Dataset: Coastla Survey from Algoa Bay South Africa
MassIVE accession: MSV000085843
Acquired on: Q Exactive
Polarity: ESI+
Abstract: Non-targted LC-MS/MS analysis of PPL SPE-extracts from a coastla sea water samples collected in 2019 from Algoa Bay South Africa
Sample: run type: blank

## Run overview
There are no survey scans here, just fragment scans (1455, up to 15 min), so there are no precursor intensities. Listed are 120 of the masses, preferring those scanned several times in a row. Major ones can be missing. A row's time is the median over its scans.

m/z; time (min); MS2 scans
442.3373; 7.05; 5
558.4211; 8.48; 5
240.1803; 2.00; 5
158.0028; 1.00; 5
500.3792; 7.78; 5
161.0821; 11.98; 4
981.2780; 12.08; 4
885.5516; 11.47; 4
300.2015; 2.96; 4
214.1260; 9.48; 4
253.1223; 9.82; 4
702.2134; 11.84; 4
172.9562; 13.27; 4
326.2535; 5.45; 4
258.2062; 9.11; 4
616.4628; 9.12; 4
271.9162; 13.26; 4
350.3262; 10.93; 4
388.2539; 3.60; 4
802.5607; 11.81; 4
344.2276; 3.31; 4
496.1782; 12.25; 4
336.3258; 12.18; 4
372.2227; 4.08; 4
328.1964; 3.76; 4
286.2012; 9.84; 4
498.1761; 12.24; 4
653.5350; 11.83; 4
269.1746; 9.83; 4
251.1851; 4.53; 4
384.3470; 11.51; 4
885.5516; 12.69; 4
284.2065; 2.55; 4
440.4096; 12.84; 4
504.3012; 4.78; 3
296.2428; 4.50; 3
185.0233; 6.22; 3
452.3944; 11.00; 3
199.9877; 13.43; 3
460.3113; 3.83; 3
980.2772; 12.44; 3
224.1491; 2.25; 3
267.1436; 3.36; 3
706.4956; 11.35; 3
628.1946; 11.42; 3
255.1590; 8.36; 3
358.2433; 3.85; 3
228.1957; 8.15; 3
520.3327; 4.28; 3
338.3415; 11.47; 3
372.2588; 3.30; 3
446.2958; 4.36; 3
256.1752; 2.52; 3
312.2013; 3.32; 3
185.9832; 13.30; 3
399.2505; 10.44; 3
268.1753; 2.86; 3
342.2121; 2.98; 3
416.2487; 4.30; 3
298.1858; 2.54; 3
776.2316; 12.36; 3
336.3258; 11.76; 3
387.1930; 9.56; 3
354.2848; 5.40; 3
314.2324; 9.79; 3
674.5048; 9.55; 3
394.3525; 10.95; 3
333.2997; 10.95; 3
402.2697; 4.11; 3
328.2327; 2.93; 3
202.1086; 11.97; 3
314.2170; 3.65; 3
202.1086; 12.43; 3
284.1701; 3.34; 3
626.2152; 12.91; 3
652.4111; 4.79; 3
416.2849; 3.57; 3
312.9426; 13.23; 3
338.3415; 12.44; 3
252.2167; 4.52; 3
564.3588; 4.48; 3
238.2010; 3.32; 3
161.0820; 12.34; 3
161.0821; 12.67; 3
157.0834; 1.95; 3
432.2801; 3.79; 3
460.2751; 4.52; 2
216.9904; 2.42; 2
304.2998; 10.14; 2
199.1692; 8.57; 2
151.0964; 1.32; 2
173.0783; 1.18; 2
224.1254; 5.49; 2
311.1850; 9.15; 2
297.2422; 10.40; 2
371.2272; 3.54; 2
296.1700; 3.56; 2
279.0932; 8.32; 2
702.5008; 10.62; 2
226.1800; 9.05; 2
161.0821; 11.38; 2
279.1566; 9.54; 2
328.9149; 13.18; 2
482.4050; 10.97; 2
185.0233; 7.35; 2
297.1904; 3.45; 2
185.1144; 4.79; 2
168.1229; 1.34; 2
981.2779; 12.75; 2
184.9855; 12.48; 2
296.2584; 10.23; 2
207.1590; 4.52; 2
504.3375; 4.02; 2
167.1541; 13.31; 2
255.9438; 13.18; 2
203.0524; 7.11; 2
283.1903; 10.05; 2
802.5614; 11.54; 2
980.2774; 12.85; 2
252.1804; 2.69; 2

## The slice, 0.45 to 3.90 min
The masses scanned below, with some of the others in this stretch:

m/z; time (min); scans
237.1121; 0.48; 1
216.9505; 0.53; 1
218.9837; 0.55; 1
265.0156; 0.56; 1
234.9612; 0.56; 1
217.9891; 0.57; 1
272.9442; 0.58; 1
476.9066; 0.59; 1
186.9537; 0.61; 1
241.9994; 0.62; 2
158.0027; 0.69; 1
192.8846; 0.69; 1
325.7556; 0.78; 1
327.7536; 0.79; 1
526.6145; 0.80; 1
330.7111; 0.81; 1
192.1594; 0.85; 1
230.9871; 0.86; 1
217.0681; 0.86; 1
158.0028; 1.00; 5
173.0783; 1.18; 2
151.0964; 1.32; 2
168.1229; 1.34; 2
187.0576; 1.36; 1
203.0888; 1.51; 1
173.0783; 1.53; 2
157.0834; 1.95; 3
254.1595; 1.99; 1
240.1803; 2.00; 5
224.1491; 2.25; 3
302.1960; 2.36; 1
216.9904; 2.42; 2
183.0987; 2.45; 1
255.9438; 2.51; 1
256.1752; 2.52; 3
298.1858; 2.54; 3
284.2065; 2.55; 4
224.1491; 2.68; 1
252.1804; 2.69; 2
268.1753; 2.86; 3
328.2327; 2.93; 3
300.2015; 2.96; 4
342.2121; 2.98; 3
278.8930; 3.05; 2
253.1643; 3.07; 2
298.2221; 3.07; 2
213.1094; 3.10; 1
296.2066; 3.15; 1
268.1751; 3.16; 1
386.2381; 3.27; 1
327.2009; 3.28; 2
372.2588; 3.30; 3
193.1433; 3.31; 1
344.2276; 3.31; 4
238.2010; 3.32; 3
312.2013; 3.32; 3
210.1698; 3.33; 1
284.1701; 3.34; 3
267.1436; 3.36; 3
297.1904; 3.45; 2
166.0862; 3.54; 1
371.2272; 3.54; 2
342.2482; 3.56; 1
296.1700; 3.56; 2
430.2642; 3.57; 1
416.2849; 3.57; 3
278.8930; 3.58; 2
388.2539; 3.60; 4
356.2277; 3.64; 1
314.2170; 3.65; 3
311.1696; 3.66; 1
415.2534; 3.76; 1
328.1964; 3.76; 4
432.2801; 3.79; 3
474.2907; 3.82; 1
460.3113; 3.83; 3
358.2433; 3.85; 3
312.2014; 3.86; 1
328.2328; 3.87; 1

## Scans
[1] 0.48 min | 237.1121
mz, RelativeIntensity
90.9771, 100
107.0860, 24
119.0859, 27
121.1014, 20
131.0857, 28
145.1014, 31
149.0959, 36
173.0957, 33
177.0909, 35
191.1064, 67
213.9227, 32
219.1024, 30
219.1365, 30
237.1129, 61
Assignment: C13H17O4+; most likely C13H16O4 as [M+H]+. No structure assigned. Confidence 0.72.
Candidates for C13H16O4 [M+H]+, with the chance of each:
  CC1(C)CC(=O)C2=C(C1)OC1OC(=O)CC21C 8%
  CC12CCC(=O)C(CCC(=O)O)=C1CCC2=O 6%
  CC(C(=O)O)C1=C2CCC(=O)C2(C)CCC1=O 6%
  CC1(C)CCC(=O)C2=C1C(=O)C(CC(=O)O)C2 6%
  none of these 74%
Peak formulas, by exact mass:
  m/z 107.0860 C8H11+
  m/z 119.0859 C9H11+
  m/z 121.1014 C9H13+
  m/z 131.0857 C10H11+
  m/z 145.1014 C11H13+ (C2H4O4 lost)
  m/z 149.0959 C10H13O+ (C3H4O3 lost)
  m/z 173.0957 C12H13O+ (CH2O2 + H2O lost)
  m/z 177.0909 C11H13O2+ (C2H4O2 lost)
  m/z 191.1064 C12H15O2+ (CH2O2 lost)
  m/z 219.1024 C13H15O3+ (H2O lost)
  m/z 237.1129 precursor

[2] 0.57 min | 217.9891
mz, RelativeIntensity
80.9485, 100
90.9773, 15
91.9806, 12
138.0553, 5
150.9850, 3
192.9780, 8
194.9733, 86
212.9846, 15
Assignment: Likely inorganic or metal-containing ion. Confidence 0.80.

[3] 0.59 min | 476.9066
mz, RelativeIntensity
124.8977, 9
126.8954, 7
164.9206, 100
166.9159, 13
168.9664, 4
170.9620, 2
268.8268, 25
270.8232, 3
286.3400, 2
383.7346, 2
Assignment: Likely inorganic or metal-containing ion. Confidence 0.65.

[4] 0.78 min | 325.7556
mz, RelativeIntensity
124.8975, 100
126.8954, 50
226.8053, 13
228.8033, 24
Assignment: Likely inorganic or metal-containing ion. Confidence 0.80.

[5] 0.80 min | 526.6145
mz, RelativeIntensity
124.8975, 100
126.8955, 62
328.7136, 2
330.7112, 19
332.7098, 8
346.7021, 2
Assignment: Likely inorganic or metal-containing ion. Confidence 0.65.

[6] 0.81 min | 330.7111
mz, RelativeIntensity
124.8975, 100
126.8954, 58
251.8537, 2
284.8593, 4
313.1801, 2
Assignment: Likely inorganic or metal-containing ion. Confidence 0.80.

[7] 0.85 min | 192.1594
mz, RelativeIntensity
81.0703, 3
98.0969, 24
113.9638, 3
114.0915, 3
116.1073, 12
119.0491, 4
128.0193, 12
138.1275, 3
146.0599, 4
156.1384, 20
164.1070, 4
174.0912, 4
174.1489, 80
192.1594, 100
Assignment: Level 3: C9H21NO3 | [M+H]+ | Triisopropanolamine or isomer | CC(O)CN(CC(C)O)CC(C)O.
Peak formulas, by exact mass:
  m/z 81.0703 C6H9+
  m/z 98.0969 C6H12N+
  m/z 114.0915 C6H12NO+
  m/z 116.1073 C6H14NO+ (C3H8O2 lost)
  m/z 138.1275 C9H16N+ (3 H2O lost)
  m/z 156.1384 C9H18NO+ (2 H2O lost)
  m/z 174.1489 C9H20NO2+ (H2O lost)
  m/z 192.1594 precursor

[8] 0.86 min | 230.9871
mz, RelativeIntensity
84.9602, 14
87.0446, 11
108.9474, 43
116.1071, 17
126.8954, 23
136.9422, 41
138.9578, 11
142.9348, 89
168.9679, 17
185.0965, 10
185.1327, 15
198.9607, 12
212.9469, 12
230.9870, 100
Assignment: Neutral losses: CH4O to 198.9607.

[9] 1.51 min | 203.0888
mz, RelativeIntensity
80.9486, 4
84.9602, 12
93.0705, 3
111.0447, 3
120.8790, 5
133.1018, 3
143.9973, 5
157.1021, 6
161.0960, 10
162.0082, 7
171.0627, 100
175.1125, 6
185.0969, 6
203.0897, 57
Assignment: Ion formula probably C7H16NaO5+. Confidence 0.67.
Peak formulas, by exact mass:
  m/z 171.0627 C6H12NaO4+ (CH4O lost)
  m/z 203.0897 precursor

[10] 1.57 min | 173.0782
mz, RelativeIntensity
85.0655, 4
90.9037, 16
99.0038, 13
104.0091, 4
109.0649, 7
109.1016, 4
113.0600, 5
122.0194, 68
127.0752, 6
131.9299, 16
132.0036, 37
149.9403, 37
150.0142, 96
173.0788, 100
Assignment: Ion formula probably C6H14NaO4+. This spectrum alone may not be enough to confirm it. Much of the strong signal is not assigned to this ion.

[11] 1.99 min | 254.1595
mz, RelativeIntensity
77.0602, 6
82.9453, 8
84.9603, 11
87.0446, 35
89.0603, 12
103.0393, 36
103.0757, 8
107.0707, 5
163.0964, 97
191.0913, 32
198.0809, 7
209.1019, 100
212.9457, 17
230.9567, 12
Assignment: C10H24NO6+; most likely C10H20O6 as [M+NH4]+. No structure assigned. Confidence 0.94.
Candidates for C10H20O6 [M+NH4]+, with the chance of each:
  ethyl 2-[2-[2-(2-hydroxyethoxy)ethoxy]ethoxy]acetate, CCOC(=O)COCCOCCOCCO 23%
  none of these 77%
Peak formulas, by exact mass:
  m/z 77.0602 C3H9O2+
  m/z 87.0446 C4H7O2+
  m/z 89.0603 C4H9O2+
  m/z 103.0393 C4H7O3+
  m/z 103.0757 C5H11O2+
  m/z 107.0707 C4H11O3+
  m/z 163.0964 C7H15O4+ (C3H9NO2 lost)
  m/z 191.0913 C8H15O5+
  m/z 209.1019 C8H17O6+ (C2H7N lost)

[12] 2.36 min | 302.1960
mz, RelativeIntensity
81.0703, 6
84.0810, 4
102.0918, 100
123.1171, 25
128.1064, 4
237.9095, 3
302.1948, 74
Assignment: Candidate ion formulas, none certain: C15H28NO5+ 0.88. Top candidate: [M+H]+ of C15H27NO5. Under C15H28NO5+: fragment formulas: 128.1064 C7H14NO+, 123.1171 C9H15+, 102.0918 C5H12NO+, 81.0703 C6H9+.

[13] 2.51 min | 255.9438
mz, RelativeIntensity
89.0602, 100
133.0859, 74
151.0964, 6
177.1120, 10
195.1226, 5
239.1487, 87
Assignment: No confident match or formula.

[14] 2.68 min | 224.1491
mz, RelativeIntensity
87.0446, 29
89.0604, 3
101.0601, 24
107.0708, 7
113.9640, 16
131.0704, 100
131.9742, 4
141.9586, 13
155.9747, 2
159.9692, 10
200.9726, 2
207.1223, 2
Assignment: Composition C9H22NO5+; not identified further. Confidence 0.92.
Peak formulas, by exact mass:
  m/z 87.0446 C4H7O2+
  m/z 101.0601 C5H9O2+
  m/z 107.0708 C4H11O3+
  m/z 131.0704 C6H11O3+

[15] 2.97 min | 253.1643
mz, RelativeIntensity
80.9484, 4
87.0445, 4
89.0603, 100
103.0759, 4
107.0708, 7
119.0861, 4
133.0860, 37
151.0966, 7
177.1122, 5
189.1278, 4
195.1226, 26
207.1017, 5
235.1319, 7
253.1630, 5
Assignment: Composition C11H25O6+; not identified further. Confidence 1.00. Class: Organooxygen compounds.
Peak formulas, by exact mass:
  m/z 89.0603 C4H9O2+
  m/z 103.0759 C5H11O2+
  m/z 107.0708 C4H11O3+
  m/z 119.0861 C9H11+
  m/z 133.0860 C6H13O3+
  m/z 151.0966 C6H15O4+
  m/z 177.1122 C8H17O4+ (C3H8O2 lost)
  m/z 195.1226 C8H19O5+ (C3H6O lost)
  m/z 253.1630 precursor

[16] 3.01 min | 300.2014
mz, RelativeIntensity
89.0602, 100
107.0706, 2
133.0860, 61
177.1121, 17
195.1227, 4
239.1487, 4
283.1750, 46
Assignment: Hexaethylene glycol, OCCOCCOCCOCCOCCOCCO; C12H26O7, [M+NH4]+. No standard was run. Confidence 0.95.
Candidates for C12H26O7 [M+NH4]+, with the chance of each:
  Hexaethylene glycol, OCCOCCOCCOCCOCCOCCO 95%
  none of these 5%
Peak formulas, by exact mass:
  m/z 89.0602 C4H9O2+ from *CCOCCO
  m/z 133.0860 C6H13O3+ from *CCOCCOCCO

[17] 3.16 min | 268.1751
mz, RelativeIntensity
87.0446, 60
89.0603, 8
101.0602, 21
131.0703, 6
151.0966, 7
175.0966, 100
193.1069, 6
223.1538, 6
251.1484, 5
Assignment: C11H26NO6+; most likely C11H22O6 as [M+NH4]+. No structure assigned. Confidence 0.98.
Peak formulas, by exact mass:
  m/z 87.0446 C4H7O2+
  m/z 89.0603 C4H9O2+
  m/z 101.0602 C5H9O2+
  m/z 131.0703 C6H11O3+
  m/z 151.0966 C6H15O4+
  m/z 175.0966 C8H15O4+
  m/z 193.1069 C8H17O5+ (C3H9NO lost)
  m/z 223.1538 C10H23O5+ (CH3NO lost)

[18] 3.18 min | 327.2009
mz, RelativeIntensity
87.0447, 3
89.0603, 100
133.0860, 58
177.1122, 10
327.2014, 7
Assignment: Composition C14H31O8+; not identified further. Confidence 1.00. Class: Organooxygen compounds.
Peak formulas, by exact mass:
  m/z 89.0603 C4H9O2+
  m/z 133.0860 C6H13O3+
  m/z 177.1122 C8H17O4+
  m/z 327.2014 precursor

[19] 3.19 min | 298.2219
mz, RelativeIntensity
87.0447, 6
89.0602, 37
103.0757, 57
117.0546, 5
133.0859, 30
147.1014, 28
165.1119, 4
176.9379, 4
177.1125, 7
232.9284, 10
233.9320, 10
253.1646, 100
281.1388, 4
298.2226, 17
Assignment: C13H32NO6+; most likely C13H28O6 as [M+NH4]+. No structure assigned. Confidence 0.94.
Peak formulas, by exact mass:
  m/z 87.0447 C4H7O2+
  m/z 89.0602 C4H9O2+
  m/z 103.0757 C5H11O2+
  m/z 117.0546 C5H9O3+
  m/z 133.0859 C6H13O3+
  m/z 147.1014 C7H15O3+
  m/z 253.1646 C11H25O6+ (C2H7N lost)
  m/z 298.2226 precursor

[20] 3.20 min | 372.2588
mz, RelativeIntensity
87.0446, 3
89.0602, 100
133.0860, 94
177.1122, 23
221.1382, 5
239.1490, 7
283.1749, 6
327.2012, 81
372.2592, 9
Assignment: C16H38NO8+; most likely C16H34O8 as [M+NH4]+. No structure assigned. Confidence 0.96. Class: Organooxygen compounds.
Candidates for C16H34O8 [M+NH4]+, with the chance of each:
  CCOCCOCCOCCOCCOCCOCCOCCO 20%
  none of these 80%
Peak formulas, by exact mass:
  m/z 89.0602 C4H9O2+
  m/z 133.0860 C6H13O3+
  m/z 177.1122 C8H17O4+
  m/z 239.1490 C10H23O6+
  m/z 372.2592 precursor

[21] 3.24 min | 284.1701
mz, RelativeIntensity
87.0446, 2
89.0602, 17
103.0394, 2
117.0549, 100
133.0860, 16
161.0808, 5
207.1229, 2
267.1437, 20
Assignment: Tentatively COC(=O)COCCOCCOCCOCCO (C11H22O7, [M+NH4]+). Confidence 0.69. Class: Carboxylic acids and derivatives.
Candidates for C11H22O7 [M+NH4]+, with the chance of each:
  COC(=O)COCCOCCOCCOCCO 69%
  none of these 31%
Peak formulas, by exact mass:
  m/z 89.0602 C4H9O2+
  m/z 117.0549 C5H9O3+
  m/z 133.0860 C6H13O3+
  m/z 267.1437 C11H23O7+ (NH3 lost)

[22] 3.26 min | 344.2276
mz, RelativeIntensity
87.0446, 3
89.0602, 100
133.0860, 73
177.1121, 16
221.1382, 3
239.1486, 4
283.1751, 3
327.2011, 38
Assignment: heptaethylene glycol, OCCOCCOCCOCCOCCOCCOCCO; C14H30O8, [M+NH4]+. No standard was run. Confidence 0.96. Class: Organooxygen compounds.
Candidates for C14H30O8 [M+NH4]+, with the chance of each:
  heptaethylene glycol, OCCOCCOCCOCCOCCOCCOCCO 96%
  none of these 4%
Peak formulas, by exact mass:
  m/z 89.0602 C4H9O2+ from *CCOCCO
  m/z 133.0860 C6H13O3+ from *CCOCCOCCO
  m/z 177.1121 C8H17O4+ from *CCOCCOCCOCCO

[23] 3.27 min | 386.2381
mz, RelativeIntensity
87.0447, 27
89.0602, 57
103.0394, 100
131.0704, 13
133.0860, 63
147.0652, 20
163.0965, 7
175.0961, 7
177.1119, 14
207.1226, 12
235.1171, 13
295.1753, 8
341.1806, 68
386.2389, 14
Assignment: C16H36NO9+; most likely C16H32O9 as [M+NH4]+. No structure assigned. Confidence 0.97.
Candidates for C16H32O9 [M+NH4]+, with the chance of each:
  CCOC(=O)COCCOCCOCCOCCOCCOCCO 14%
  none of these 86%
Peak formulas, by exact mass:
  m/z 87.0447 C4H7O2+
  m/z 89.0602 C4H9O2+
  m/z 103.0394 C4H7O3+
  m/z 131.0704 C6H11O3+
  m/z 133.0860 C6H13O3+
  m/z 147.0652 C6H11O4+
  m/z 163.0965 C7H15O4+
  m/z 175.0961 C8H15O4+
  m/z 177.1119 C8H17O4+
  m/z 207.1226 C9H19O5+
  m/z 295.1753 C13H27O7+ (C3H9NO2 lost)
  m/z 386.2389 precursor

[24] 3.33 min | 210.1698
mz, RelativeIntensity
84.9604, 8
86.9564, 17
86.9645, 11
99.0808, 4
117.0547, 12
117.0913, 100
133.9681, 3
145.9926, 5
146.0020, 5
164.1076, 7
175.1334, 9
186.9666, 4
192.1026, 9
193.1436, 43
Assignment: C9H24NO4+; most likely C9H20O4 as [M+NH4]+. No structure assigned. Confidence 0.97.
Candidates for C9H20O4 [M+NH4]+, with the chance of each:
  3-[3-(3-hydroxypropoxy)propoxy]propan-1-ol, OCCCOCCCOCCCO 18%
  none of these 82%
Peak formulas, by exact mass:
  m/z 117.0913 C6H13O2+
  m/z 175.1334 C9H19O3+ (H2O + NH3 lost)
  m/z 193.1436 C9H21O4+ (NH3 lost)

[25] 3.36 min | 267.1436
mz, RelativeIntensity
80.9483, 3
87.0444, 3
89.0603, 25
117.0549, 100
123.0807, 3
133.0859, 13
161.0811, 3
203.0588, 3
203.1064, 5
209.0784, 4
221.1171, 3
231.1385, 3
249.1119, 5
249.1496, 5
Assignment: Appears at about the same time as scan 21, and the two masses fit one molecule, C11H22O7, as [M+NH4]+ there and [M+H]+ here. The ion is then C11H23O7+.
Candidates for C11H22O7 [M+H]+, with the chance of each:
  COC(=O)COCCOCCOCCOCCO 13%
  none of these 87%
Peak formulas, by exact mass:
  m/z 89.0603 C4H9O2+
  m/z 117.0549 C5H9O3+
  m/z 133.0859 C6H13O3+

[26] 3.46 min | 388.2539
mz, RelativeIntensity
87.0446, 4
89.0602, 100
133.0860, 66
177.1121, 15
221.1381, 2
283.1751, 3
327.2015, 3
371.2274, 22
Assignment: Octaethylene glycol, OCCOCCOCCOCCOCCOCCOCCOCCO; C16H34O9, [M+NH4]+. No standard was run. Confidence 0.91.
Candidates for C16H34O9 [M+NH4]+, with the chance of each:
  Octaethylene glycol, OCCOCCOCCOCCOCCOCCOCCOCCO 91%
  none of these 9%
Peak formulas, by exact mass:
  m/z 87.0446 C4H7O2+
  m/z 89.0602 C4H9O2+ from *CCOCCO
  m/z 133.0860 C6H13O3+ from *CCOCCOCCO
  m/z 177.1121 C8H17O4+ from *CCOCCOCCOCCO

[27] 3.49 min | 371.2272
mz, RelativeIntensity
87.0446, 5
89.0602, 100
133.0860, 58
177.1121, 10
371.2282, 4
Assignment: Comes out with scan 26, and together they fit one molecule, C16H34O9, as [M+NH4]+ there and [M+H]+ here. Octaethylene glycol, OCCOCCOCCOCCOCCOCCOCCOCCO; C16H34O9, [M+H]+. No standard was run. Confidence 0.92. Class: Organooxygen compounds.
Candidates for C16H34O9 [M+H]+, with the chance of each:
  Octaethylene glycol, OCCOCCOCCOCCOCCOCCOCCOCCO 92%
  none of these 8%
Peak formulas, by exact mass:
  m/z 87.0446 C4H7O2+
  m/z 89.0602 C4H9O2+ from *CCOCCO
  m/z 133.0860 C6H13O3+ from *CCOCCOCCO
  m/z 177.1121 C8H17O4+ from *CCOCCOCCOCCO
  m/z 371.2282 precursor

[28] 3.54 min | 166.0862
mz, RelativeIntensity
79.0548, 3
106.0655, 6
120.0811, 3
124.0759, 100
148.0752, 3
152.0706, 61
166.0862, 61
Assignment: Composition C9H12NO2+; not identified further. Confidence 1.00. Class: Pyridines and derivatives.
Peak formulas, by exact mass:
  m/z 106.0655 C7H8N+ (C2H4O2 lost)
  m/z 124.0759 C7H10NO+ (C2H2O lost)
  m/z 152.0706 C8H10NO2+ (CH2 lost)
  m/z 166.0862 precursor

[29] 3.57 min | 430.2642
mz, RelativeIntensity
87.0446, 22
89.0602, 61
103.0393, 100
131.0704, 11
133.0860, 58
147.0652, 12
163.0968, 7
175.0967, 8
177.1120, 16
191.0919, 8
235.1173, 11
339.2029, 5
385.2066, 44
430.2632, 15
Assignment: C18H40NO10+; most likely C18H36O10 as [M+NH4]+. No structure assigned. Confidence 0.94.
Candidates for C18H36O10 [M+NH4]+, with the chance of each:
  CCOC(=O)COCCOCCOCCOCCOCCOCCOCCO 35%
  COC(=O)CCOCCOCCOCCOCCOCCOCCOCCO 13%
  none of these 52%
Peak formulas, by exact mass:
  m/z 87.0446 C4H7O2+
  m/z 89.0602 C4H9O2+
  m/z 103.0393 C4H7O3+
  m/z 131.0704 C6H11O3+
  m/z 133.0860 C6H13O3+
  m/z 147.0652 C6H11O4+
  m/z 163.0968 C7H15O4+
  m/z 175.0967 C8H15O4+
  m/z 177.1120 C8H17O4+
  m/z 191.0919 C8H15O5+
  m/z 339.2029 C15H31O8+ (C3H9NO2 lost)
  m/z 430.2632 precursor

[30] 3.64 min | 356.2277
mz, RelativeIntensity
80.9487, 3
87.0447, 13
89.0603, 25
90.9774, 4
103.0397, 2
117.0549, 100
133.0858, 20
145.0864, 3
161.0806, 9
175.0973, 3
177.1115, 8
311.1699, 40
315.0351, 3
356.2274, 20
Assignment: C15H34NO8+; most likely C15H30O8 as [M+NH4]+. No structure assigned. Confidence 0.94.
Peak formulas, by exact mass:
  m/z 87.0447 C4H7O2+
  m/z 89.0603 C4H9O2+
  m/z 117.0549 C5H9O3+
  m/z 133.0858 C6H13O3+
  m/z 161.0806 C7H13O4+
  m/z 356.2274 precursor

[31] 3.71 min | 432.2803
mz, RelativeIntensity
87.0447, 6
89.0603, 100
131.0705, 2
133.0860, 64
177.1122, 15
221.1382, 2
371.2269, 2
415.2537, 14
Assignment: [M+NH4]+ of C18H38O10, probably Nonaethylene glycol, OCCOCCOCCOCCOCCOCCOCCOCCOCCO. Confidence 0.88. Class: Organooxygen compounds.
Candidates for C18H38O10 [M+NH4]+, with the chance of each:
  Nonaethylene glycol, OCCOCCOCCOCCOCCOCCOCCOCCOCCO 88%
  none of these 12%
Peak formulas, by exact mass:
  m/z 87.0447 C4H7O2+
  m/z 89.0603 C4H9O2+ from *CCOCCO
  m/z 133.0860 C6H13O3+ from *CCOCCOCCO
  m/z 177.1122 C8H17O4+ from *CCOCCOCCOCCO

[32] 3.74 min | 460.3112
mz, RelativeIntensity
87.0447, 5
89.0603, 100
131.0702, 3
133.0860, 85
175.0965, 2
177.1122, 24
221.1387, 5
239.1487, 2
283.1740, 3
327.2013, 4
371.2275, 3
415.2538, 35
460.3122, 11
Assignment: Tentatively PEG-10EO, CCOCCOCCOCCOCCOCCOCCOCCOCCOCCO (C20H42O10, [M+NH4]+). Confidence 0.55.
Candidates for C20H42O10 [M+NH4]+, with the chance of each:
  PEG-10EO, CCOCCOCCOCCOCCOCCOCCOCCOCCOCCO 55%
  none of these 45%
Peak formulas, by exact mass:
  m/z 87.0447 C4H7O2+
  m/z 89.0603 C4H9O2+
  m/z 133.0860 C6H13O3+
  m/z 177.1122 C8H17O4+
  m/z 221.1387 C10H21O5+
  m/z 460.3122 precursor

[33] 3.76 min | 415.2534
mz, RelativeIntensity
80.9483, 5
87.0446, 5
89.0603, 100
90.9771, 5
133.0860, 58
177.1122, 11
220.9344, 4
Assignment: Elutes with scan 31, and together they fit one molecule, C18H38O10, as [M+NH4]+ there and [M+H]+ here. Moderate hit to Nonaethylene glycol, C(COCCOCCOCCOCCOCCOCCO)OCCOCCO; C18H38O10 as [M+H]+. The formula is firmer than the structure.
Peak formulas, by exact mass:
  m/z 87.0446 C4H7O2+
  m/z 89.0603 C4H9O2+
  m/z 133.0860 C6H13O3+
  m/z 177.1122 C8H17O4+

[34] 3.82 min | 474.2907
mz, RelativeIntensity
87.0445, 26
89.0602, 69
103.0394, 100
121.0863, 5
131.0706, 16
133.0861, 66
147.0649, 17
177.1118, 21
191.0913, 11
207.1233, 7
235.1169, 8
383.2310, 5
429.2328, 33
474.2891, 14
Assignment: C20H44NO11+; most likely C20H40O11 as [M+NH4]+. No structure assigned. Confidence 0.97.
Candidates for C20H40O11 [M+NH4]+, with the chance of each:
  CCOC(=O)COCCOCCOCCOCCOCCOCCOCCOCCO (in silico) 19%
  none of these 81%
Peak formulas, by exact mass:
  m/z 87.0445 C4H7O2+
  m/z 89.0602 C4H9O2+
  m/z 103.0394 C4H7O3+
  m/z 121.0863 C5H13O3+
  m/z 131.0706 C6H11O3+
  m/z 133.0861 C6H13O3+
  m/z 147.0649 C6H11O4+
  m/z 177.1118 C8H17O4+
  m/z 191.0913 C8H15O5+
  m/z 207.1233 C9H19O5+
  m/z 474.2891 precursor

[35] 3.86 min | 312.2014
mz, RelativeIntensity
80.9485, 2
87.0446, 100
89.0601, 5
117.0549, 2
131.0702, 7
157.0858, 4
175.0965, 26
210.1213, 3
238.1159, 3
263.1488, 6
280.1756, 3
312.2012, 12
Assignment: C13H30NO7+; most likely C13H26O7 as [M+NH4]+. No structure assigned. Confidence 0.98. Class: Organooxygen compounds.
Candidates for C13H26O7 [M+NH4]+, with the chance of each:
  COCCOCCOCCOCCOCCOC(C)=O 18%
  2-methoxy-1,4,7,10,13,16-hexaoxacyclooctadecane, COC1COCCOCCOCCOCCOCCO1 7%
  COCCOCCOCCOCCOCCOCC=O 3%
  none of these 72%
Peak formulas, by exact mass:
  m/z 87.0446 C4H7O2+
  m/z 89.0601 C4H9O2+
  m/z 131.0702 C6H11O3+
  m/z 157.0858 C8H13O3+
  m/z 263.1488 C12H23O6+
  m/z 312.2012 precursor

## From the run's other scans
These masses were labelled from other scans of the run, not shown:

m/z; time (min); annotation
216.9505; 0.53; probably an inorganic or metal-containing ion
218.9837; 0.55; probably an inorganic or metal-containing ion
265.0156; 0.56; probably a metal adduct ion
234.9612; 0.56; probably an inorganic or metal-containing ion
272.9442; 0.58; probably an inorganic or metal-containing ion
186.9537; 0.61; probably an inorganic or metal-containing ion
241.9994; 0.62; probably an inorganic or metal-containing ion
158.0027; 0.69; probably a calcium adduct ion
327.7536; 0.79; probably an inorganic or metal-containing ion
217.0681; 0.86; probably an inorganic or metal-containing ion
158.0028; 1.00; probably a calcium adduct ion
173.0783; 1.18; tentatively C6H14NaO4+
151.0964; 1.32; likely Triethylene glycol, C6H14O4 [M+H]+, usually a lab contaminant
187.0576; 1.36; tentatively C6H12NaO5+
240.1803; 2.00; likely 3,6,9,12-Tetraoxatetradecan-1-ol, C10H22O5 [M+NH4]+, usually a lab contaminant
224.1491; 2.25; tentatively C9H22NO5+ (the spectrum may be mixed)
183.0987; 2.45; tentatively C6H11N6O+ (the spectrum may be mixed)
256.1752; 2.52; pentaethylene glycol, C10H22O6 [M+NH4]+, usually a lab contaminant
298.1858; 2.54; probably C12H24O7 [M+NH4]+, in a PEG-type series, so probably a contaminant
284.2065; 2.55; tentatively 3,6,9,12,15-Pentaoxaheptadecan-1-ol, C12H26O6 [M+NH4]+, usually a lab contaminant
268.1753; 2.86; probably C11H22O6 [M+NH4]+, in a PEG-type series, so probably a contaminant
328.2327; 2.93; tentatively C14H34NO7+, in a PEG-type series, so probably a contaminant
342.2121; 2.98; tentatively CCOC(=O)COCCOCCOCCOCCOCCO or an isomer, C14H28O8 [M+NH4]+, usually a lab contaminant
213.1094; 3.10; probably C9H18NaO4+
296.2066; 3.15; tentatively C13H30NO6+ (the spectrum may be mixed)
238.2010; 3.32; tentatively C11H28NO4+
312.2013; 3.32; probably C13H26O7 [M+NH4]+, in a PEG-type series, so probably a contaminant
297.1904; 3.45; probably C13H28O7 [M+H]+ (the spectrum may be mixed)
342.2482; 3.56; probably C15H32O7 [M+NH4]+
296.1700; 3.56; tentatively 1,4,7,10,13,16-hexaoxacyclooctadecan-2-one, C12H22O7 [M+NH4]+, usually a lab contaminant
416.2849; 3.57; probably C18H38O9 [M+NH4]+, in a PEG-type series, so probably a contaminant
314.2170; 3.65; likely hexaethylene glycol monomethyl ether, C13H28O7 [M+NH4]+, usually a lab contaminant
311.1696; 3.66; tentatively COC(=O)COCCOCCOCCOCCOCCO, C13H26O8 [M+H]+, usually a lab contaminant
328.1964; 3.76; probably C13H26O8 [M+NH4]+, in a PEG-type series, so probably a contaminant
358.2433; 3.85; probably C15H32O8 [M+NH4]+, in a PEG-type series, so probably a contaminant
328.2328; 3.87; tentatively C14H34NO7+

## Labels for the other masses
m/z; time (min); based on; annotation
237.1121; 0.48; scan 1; probably C13H16O4 [M+H]+
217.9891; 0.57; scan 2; probably an inorganic or metal-containing ion
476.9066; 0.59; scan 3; probably an inorganic or metal-containing ion
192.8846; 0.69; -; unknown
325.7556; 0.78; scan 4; probably an inorganic or metal-containing ion
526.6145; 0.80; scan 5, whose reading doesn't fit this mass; unknown
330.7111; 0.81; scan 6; probably an inorganic or metal-containing ion
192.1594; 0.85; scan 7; tentatively Triisopropanolamine or an isomer, C9H21NO3 [M+H]+, usually a lab contaminant
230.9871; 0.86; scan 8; unknown
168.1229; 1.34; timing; probably [M+NH4]+ of the molecule that gives 151.0964 (likely Triethylene glycol), usually a lab contaminant
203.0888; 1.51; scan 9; tentatively C7H16NaO5+
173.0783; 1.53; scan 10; tentatively C6H14NaO4+ (the spectrum may be mixed)
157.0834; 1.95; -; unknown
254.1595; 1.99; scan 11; probably C10H20O6 [M+NH4]+
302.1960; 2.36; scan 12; unknown
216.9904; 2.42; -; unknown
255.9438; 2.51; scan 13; unknown
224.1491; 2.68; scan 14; C9H22NO5+, in a PEG-type series, so probably a contaminant
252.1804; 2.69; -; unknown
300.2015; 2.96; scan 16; Hexaethylene glycol, C12H26O7 [M+NH4]+, usually a lab contaminant
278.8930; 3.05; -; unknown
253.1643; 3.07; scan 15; C11H25O6+
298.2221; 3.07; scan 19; probably C13H28O6 [M+NH4]+
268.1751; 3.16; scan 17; probably C11H22O6 [M+NH4]+, in a PEG-type series, so probably a contaminant
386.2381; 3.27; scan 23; probably C16H32O9 [M+NH4]+, in a PEG-type series, so probably a contaminant
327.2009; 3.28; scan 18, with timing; probably [M+H]+ of the molecule that gives 344.2276 (heptaethylene glycol), usually a lab contaminant
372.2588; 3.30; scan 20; probably C16H34O8 [M+NH4]+, in a PEG-type series, so probably a contaminant
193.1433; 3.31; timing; probably [M+H]+ of the molecule that gives 210.1698 (C9H20O4)
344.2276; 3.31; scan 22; heptaethylene glycol, C14H30O8 [M+NH4]+, usually a lab contaminant
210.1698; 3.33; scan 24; probably C9H20O4 [M+NH4]+
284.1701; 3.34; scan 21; tentatively COC(=O)COCCOCCOCCOCCO, C11H22O7 [M+NH4]+, usually a lab contaminant
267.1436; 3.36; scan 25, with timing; probably [M+H]+ of the molecule that gives 284.1701 (tentatively COC(=O)COCCOCCOCCOCCO), usually a lab contaminant
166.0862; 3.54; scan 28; C9H12NO2+
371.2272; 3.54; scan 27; Octaethylene glycol, C16H34O9 [M+H]+, usually a lab contaminant
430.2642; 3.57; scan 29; probably C18H36O10 [M+NH4]+, in a PEG-type series, so probably a contaminant
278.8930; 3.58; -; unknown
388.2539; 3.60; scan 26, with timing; probably [M+NH4]+ of the molecule that gives 371.2272 (Octaethylene glycol), usually a lab contaminant
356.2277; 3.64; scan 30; probably C15H30O8 [M+NH4]+, in a PEG-type series, so probably a contaminant
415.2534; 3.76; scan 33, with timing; probably [M+H]+ of the molecule that gives 432.2801 (likely Nonaethylene glycol), usually a lab contaminant
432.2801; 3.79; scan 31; likely Nonaethylene glycol, C18H38O10 [M+NH4]+, usually a lab contaminant
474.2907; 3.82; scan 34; probably C20H40O11 [M+NH4]+, in a PEG-type series, so probably a contaminant
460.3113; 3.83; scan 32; tentatively PEG-10EO, C20H42O10 [M+NH4]+, usually a lab contaminant
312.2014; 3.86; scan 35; probably C13H26O7 [M+NH4]+, in a PEG-type series, so probably a contaminant

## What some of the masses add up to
- At 1.32 min, 2 masses probably come from one molecule, likely Triethylene glycol (C6H14O4), usually a lab contaminant: 151.0964 [M+H]+ and 168.1229 [M+NH4]+.
- At 3.31 min, 2 masses probably come from one molecule, heptaethylene glycol (C14H30O8), usually a lab contaminant: 344.2276 [M+NH4]+ and 327.2009 [M+H]+.
- At 3.33 min, 2 masses probably come from one molecule, C9H20O4: 210.1698 [M+NH4]+ and 193.1433 [M+H]+.
- At 3.34 min, 2 masses probably come from one molecule, tentatively COC(=O)COCCOCCOCCOCCO (C11H22O7), usually a lab contaminant: 284.1701 [M+NH4]+ and 267.1436 [M+H]+.
- At 3.54 min, 2 masses probably come from one molecule, Octaethylene glycol (C16H34O9), usually a lab contaminant: 371.2272 [M+H]+ and 388.2539 [M+NH4]+.
- At 3.79 min, 2 masses probably come from one molecule, likely Nonaethylene glycol (C18H38O10), usually a lab contaminant: 432.2801 [M+NH4]+ and 415.2534 [M+H]+.